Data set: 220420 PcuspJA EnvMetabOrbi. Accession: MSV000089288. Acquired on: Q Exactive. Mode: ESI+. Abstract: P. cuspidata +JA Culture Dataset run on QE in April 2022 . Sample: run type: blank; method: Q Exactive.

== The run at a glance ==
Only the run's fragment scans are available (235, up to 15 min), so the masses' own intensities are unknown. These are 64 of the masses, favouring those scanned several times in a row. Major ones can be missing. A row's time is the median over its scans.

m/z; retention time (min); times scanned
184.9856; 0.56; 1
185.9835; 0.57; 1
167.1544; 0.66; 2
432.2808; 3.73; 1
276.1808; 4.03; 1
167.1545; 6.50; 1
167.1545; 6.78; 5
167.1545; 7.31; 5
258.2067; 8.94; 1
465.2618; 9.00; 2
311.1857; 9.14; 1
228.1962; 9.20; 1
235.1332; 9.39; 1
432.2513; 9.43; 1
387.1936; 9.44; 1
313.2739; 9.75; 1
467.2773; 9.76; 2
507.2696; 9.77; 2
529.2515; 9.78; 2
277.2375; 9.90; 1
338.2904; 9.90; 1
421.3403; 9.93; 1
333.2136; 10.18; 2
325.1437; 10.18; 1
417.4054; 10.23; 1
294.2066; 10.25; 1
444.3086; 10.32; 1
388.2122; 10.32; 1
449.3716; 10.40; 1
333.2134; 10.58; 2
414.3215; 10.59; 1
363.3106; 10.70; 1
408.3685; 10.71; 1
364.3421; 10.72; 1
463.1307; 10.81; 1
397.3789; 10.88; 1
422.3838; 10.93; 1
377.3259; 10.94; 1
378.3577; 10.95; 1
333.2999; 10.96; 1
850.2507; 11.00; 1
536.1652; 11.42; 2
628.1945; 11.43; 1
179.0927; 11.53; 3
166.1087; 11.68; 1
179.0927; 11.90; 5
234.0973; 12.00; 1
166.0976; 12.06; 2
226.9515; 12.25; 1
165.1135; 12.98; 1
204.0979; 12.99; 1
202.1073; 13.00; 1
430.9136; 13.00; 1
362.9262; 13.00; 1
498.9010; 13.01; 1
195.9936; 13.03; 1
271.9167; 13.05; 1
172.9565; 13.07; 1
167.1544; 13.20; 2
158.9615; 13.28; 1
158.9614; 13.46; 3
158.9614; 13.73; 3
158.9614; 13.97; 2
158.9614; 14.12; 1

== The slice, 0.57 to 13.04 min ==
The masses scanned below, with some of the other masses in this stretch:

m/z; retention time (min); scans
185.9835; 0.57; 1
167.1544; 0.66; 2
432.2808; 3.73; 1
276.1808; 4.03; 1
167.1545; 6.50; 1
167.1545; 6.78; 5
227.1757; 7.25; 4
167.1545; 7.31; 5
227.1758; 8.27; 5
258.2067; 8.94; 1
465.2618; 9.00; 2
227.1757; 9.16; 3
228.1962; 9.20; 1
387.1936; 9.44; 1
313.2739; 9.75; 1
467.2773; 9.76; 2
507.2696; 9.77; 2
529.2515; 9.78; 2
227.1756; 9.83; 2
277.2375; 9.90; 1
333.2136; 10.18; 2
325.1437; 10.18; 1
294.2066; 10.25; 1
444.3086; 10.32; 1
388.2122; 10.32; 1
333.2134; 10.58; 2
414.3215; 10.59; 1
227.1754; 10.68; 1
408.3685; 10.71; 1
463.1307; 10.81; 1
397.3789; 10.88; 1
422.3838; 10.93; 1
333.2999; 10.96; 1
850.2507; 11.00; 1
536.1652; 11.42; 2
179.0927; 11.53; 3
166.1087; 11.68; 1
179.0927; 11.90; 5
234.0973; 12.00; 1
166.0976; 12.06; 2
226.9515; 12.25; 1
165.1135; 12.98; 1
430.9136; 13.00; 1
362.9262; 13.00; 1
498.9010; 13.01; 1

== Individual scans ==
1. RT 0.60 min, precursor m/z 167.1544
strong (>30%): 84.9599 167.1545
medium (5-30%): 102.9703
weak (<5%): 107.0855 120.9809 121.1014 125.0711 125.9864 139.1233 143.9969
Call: Ion formula probably C10H19N2+. This spectrum alone may not be enough to confirm it.

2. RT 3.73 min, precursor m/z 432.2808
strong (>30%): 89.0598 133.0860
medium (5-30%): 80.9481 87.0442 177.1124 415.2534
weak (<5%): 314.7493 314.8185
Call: [M+NH4]+ of C18H38O10, probably Nonaethylene glycol, OCCOCCOCCOCCOCCOCCOCCOCCOCCO. Estimated probability 0.87. Class: Organooxygen compounds.
Structure candidates for C18H38O10 [M+NH4]+, most likely first:
  Nonaethylene glycol, OCCOCCOCCOCCOCCOCCOCCOCCOCCO: 0.87
  not listed: 0.13
Peak formulas, by exact mass:
  415.2534 C18H39O10+ loss of NH3
  177.1124 C8H17O4+
  133.0860 C6H13O3+
  89.0598 C4H9O2+
  87.0442 C4H7O2+

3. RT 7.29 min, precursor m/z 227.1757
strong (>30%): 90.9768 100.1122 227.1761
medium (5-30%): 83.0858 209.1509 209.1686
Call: [M+H]+ of C12H22N2O2; best candidate, uncertain: 1,8-diazacyclotetradecane-2,7-dione, O=C1CCCCC(=O)NCCCCCCN1. Estimated probability 0.51.
Structure candidates for C12H22N2O2 [M+H]+, most likely first:
  1,8-diazacyclotetradecane-2,7-dione, O=C1CCCCC(=O)NCCCCCCN1: 0.51
  not listed: 0.49
Peak formulas, by exact mass:
  227.1761 C12H23N2O2+ (precursor)
  100.1122 C6H14N+ loss of C6H9NO2
  83.0858 C6H11+ loss of C6H12N2O2

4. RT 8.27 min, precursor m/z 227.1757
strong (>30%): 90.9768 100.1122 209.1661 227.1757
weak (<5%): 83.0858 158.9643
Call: [M+H]+ of C12H22N2O2; best candidate, uncertain: 1,8-diazacyclotetradecane-2,7-dione, O=C1CCCCC(=O)NCCCCCCN1. Estimated probability 0.52.
Structure candidates for C12H22N2O2 [M+H]+, most likely first:
  1,8-diazacyclotetradecane-2,7-dione, O=C1CCCCC(=O)NCCCCCCN1: 0.52
  not listed: 0.48
Peak formulas, by exact mass:
  227.1757 C12H23N2O2+ (precursor)
  209.1661 C12H21N2O+ loss of H2O
  100.1122 C6H14N+ loss of C6H9NO2
  83.0858 C6H11+ loss of C6H12N2O2

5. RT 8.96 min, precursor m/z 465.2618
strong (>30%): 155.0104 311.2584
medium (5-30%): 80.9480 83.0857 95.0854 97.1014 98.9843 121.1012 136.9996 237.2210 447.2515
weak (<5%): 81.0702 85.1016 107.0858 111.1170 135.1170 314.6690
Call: A weak lead: LPG 16:1, C22H43O9P, [M+H-H2O]+. Estimated probability 0.60.
Peak formulas, by exact mass:
  447.2515 C22H40O7P+ loss of H2O
  311.2584 C19H35O3+ loss of C3H7O5P
  237.2210 C16H29O+
  155.0104 C3H8O5P+
  136.9996 C3H6O4P+
  135.1170 C10H15+
  121.1012 C9H13+
  98.9843 H4O4P+
  97.1014 C7H13+
  95.0854 C7H11+
  83.0857 C6H11+

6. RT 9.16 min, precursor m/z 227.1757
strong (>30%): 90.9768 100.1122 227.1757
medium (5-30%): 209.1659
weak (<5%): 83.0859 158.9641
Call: [M+H]+ of C12H22N2O2; best candidate, uncertain: 1,8-diazacyclotetradecane-2,7-dione, O=C1CCCCC(=O)NCCCCCCN1. Estimated probability 0.52.
Structure candidates for C12H22N2O2 [M+H]+, most likely first:
  1,8-diazacyclotetradecane-2,7-dione, O=C1CCCCC(=O)NCCCCCCN1: 0.52
  not listed: 0.48
Peak formulas, by exact mass:
  227.1757 C12H23N2O2+ (precursor)
  209.1659 C12H21N2O+ loss of H2O
  100.1122 C6H14N+ loss of C6H9NO2
  83.0859 C6H11+ loss of C6H12N2O2

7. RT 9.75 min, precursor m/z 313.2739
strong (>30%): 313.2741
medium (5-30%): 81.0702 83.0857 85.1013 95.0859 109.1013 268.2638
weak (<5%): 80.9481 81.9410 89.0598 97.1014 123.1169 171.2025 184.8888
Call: Ion formula C19H37O3+; adduct and structure open. Estimated probability 0.97.
Peak formulas, by exact mass:
  313.2741 C19H37O3+ (precursor)
  123.1169 C9H15+ loss of C10H22O3
  109.1013 C8H13+
  97.1014 C7H13+
  95.0859 C7H11+
  85.1013 C6H13+
  83.0857 C6H11+
  81.0702 C6H9+

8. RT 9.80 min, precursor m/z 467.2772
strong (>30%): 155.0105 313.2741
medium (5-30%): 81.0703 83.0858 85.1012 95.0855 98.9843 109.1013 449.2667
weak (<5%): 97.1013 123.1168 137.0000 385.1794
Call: Ion formula probably C22H44O8P+. Estimated probability 0.68.
Peak formulas, by exact mass:
  449.2667 C22H42O7P+ loss of H2O
  313.2741 C19H37O3+ loss of C3H7O5P
  155.0105 C3H8O5P+
  109.1013 C8H13+
  98.9843 H4O4P+
  95.0855 C7H11+
  85.1012 C6H13+
  83.0858 C6H11+
  81.0703 C6H9+

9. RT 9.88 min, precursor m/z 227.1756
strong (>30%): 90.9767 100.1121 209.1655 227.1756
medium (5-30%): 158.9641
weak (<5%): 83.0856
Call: [M+H]+ of C12H22N2O2; best candidate, uncertain: 1,8-diazacyclotetradecane-2,7-dione, O=C1CCCCC(=O)NCCCCCCN1. A better scan would help confirm this. Estimated probability 0.59.
Structure candidates for C12H22N2O2 [M+H]+, most likely first:
  1,8-diazacyclotetradecane-2,7-dione, O=C1CCCCC(=O)NCCCCCCN1: 0.59
  not listed: 0.41
Peak formulas, by exact mass:
  227.1756 C12H23N2O2+ (precursor)
  209.1655 C12H21N2O+ loss of H2O
  100.1121 C6H14N+ loss of C6H9NO2
  83.0856 C6H11+ loss of C6H12N2O2

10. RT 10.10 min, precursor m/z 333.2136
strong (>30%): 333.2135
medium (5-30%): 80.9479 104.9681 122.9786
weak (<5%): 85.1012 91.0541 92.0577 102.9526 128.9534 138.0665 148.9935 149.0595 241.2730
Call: Fragments with one fitting formula: 91.0541 C7H7+, 85.1012 C6H13+. Often a marker: 91.0541 (benzyl or tropylium); isomers are possible.

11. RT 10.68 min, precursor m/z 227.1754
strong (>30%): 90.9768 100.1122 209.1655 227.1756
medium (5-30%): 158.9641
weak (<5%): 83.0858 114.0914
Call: [M+H]+ of C12H22N2O2; best candidate, uncertain: 1,8-diazacyclotetradecane-2,7-dione, O=C1CCCCC(=O)NCCCCCCN1. A better scan would help confirm this. Estimated probability 0.59.
Structure candidates for C12H22N2O2 [M+H]+, most likely first:
  1,8-diazacyclotetradecane-2,7-dione, O=C1CCCCC(=O)NCCCCCCN1: 0.59
  not listed: 0.41
Peak formulas, by exact mass:
  227.1756 C12H23N2O2+ (precursor)
  209.1655 C12H21N2O+ loss of H2O
  114.0914 C6H12NO+ loss of C6H11NO
  100.1122 C6H14N+ loss of C6H9NO2
  83.0858 C6H11+ loss of C6H12N2O2

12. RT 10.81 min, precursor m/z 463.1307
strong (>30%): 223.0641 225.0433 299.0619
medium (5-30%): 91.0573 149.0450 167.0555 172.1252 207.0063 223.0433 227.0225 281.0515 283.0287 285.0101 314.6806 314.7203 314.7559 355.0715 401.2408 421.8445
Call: Fragments with one fitting formula: 149.0450 C5H9O5+. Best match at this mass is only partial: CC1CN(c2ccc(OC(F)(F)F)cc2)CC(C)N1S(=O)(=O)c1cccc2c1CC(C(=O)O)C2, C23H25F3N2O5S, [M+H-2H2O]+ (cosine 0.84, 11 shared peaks).

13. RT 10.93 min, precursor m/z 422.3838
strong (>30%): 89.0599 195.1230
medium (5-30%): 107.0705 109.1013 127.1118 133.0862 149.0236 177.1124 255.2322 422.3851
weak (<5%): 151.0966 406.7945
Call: Tentatively 2-[2-[2-(2-pentadecoxyethoxy)ethoxy]ethoxy]ethanol, CCCCCCCCCCCCCCCOCCOCCOCCOCCO or a related isomer (C23H48O5, [M+NH4]+). Estimated probability 0.52.
Peak formulas, by exact mass:
  422.3851 C23H52NO5+ (precursor)
  195.1230 C8H19O5+
  127.1118 C8H15O+
  109.1013 C8H13+
  107.0705 C4H11O3+

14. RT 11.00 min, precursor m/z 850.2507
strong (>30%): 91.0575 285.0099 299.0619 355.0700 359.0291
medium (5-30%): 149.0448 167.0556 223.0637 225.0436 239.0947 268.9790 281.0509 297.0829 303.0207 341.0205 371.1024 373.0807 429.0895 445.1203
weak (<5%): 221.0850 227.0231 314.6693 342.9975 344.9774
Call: Reads as siloxane background ion. Estimated probability 0.95.

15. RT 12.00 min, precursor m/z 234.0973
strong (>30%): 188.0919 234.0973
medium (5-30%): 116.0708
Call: Ion C9H16NO6+, likely [M+H]+ of C9H15NO6; structure open. Estimated probability 0.90. Class: Carboxylic acids and derivatives.
Peak formulas, by exact mass:
  234.0973 C9H16NO6+ (precursor)
  188.0919 C8H14NO4+ loss of CH2O2
  116.0708 C5H10NO2+ loss of C4H6O4

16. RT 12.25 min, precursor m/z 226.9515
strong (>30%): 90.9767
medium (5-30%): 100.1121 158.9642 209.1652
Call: Reads as salt cluster ion. Estimated probability 0.80.

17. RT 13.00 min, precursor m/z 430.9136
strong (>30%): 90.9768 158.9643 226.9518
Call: Reads as salt cluster ion. Estimated probability 0.80.

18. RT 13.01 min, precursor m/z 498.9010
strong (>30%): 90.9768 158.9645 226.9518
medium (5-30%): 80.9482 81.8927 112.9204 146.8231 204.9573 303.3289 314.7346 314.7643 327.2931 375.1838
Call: Reads as salt cluster ion. Estimated probability 0.96.

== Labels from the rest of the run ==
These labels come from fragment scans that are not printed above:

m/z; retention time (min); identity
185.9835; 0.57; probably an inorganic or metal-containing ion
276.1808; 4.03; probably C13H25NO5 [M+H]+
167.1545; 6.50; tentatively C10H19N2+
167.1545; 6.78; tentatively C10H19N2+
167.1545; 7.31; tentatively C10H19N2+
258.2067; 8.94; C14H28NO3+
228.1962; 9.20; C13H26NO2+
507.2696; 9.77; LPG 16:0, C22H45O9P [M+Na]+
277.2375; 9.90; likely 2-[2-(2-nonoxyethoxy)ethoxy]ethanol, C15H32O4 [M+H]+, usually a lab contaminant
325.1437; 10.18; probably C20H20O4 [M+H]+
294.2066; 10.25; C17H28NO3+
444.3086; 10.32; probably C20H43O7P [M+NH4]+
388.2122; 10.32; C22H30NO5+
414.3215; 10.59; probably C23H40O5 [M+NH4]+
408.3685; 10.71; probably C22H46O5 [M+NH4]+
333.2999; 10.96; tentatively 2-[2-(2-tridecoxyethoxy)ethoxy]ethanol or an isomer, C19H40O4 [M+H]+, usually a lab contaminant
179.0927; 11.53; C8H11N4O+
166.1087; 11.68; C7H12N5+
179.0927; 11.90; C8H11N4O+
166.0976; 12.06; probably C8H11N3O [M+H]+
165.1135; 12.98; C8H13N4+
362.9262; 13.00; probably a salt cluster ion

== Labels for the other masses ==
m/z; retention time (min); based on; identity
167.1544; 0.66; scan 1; tentatively C10H19N2+
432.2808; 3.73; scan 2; likely Nonaethylene glycol, C18H38O10 [M+NH4]+, usually a lab contaminant
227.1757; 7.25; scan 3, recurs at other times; tentatively 1,8-diazacyclotetradecane-2,7-dione, C12H22N2O2 [M+H]+, usually a lab contaminant (perhaps background, or a peak's tail)
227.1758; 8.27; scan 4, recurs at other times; tentatively 1,8-diazacyclotetradecane-2,7-dione, C12H22N2O2 [M+H]+, usually a lab contaminant (perhaps background, or a peak's tail)
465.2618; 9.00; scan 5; tentatively LPG 16:1, C22H43O9P [M+H-H2O]+
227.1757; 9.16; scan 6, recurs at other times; tentatively 1,8-diazacyclotetradecane-2,7-dione, C12H22N2O2 [M+H]+, usually a lab contaminant (perhaps background, or a peak's tail)
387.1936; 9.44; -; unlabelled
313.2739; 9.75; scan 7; C19H37O3+
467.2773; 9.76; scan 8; tentatively C22H44O8P+
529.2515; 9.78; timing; probably [M+2Na-H]+ of the molecule that gives 507.2696 (LPG 16:0)
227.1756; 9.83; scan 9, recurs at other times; tentatively 1,8-diazacyclotetradecane-2,7-dione, C12H22N2O2 [M+H]+, usually a lab contaminant (perhaps background, or a peak's tail)
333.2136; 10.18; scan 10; unlabelled
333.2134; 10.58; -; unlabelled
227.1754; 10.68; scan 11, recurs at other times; tentatively 1,8-diazacyclotetradecane-2,7-dione, C12H22N2O2 [M+H]+, usually a lab contaminant (perhaps background, or a peak's tail)
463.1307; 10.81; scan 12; unlabelled
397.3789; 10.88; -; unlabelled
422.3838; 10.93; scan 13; tentatively 2-[2-[2-(2-pentadecoxyethoxy)ethoxy]ethoxy]ethanol or an isomer, C23H48O5 [M+NH4]+, usually a lab contaminant
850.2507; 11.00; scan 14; probably a siloxane background ion
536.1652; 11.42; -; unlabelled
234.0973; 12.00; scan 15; probably C9H15NO6 [M+H]+
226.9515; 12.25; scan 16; probably a salt cluster ion
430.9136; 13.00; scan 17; probably a salt cluster ion
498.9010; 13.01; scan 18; probably a salt cluster ion

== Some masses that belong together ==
- At 9.77 min, 2 masses probably come from one molecule, LPG 16:0 (C22H45O9P): 507.2696 [M+Na]+ and 529.2515 [M+2Na-H]+.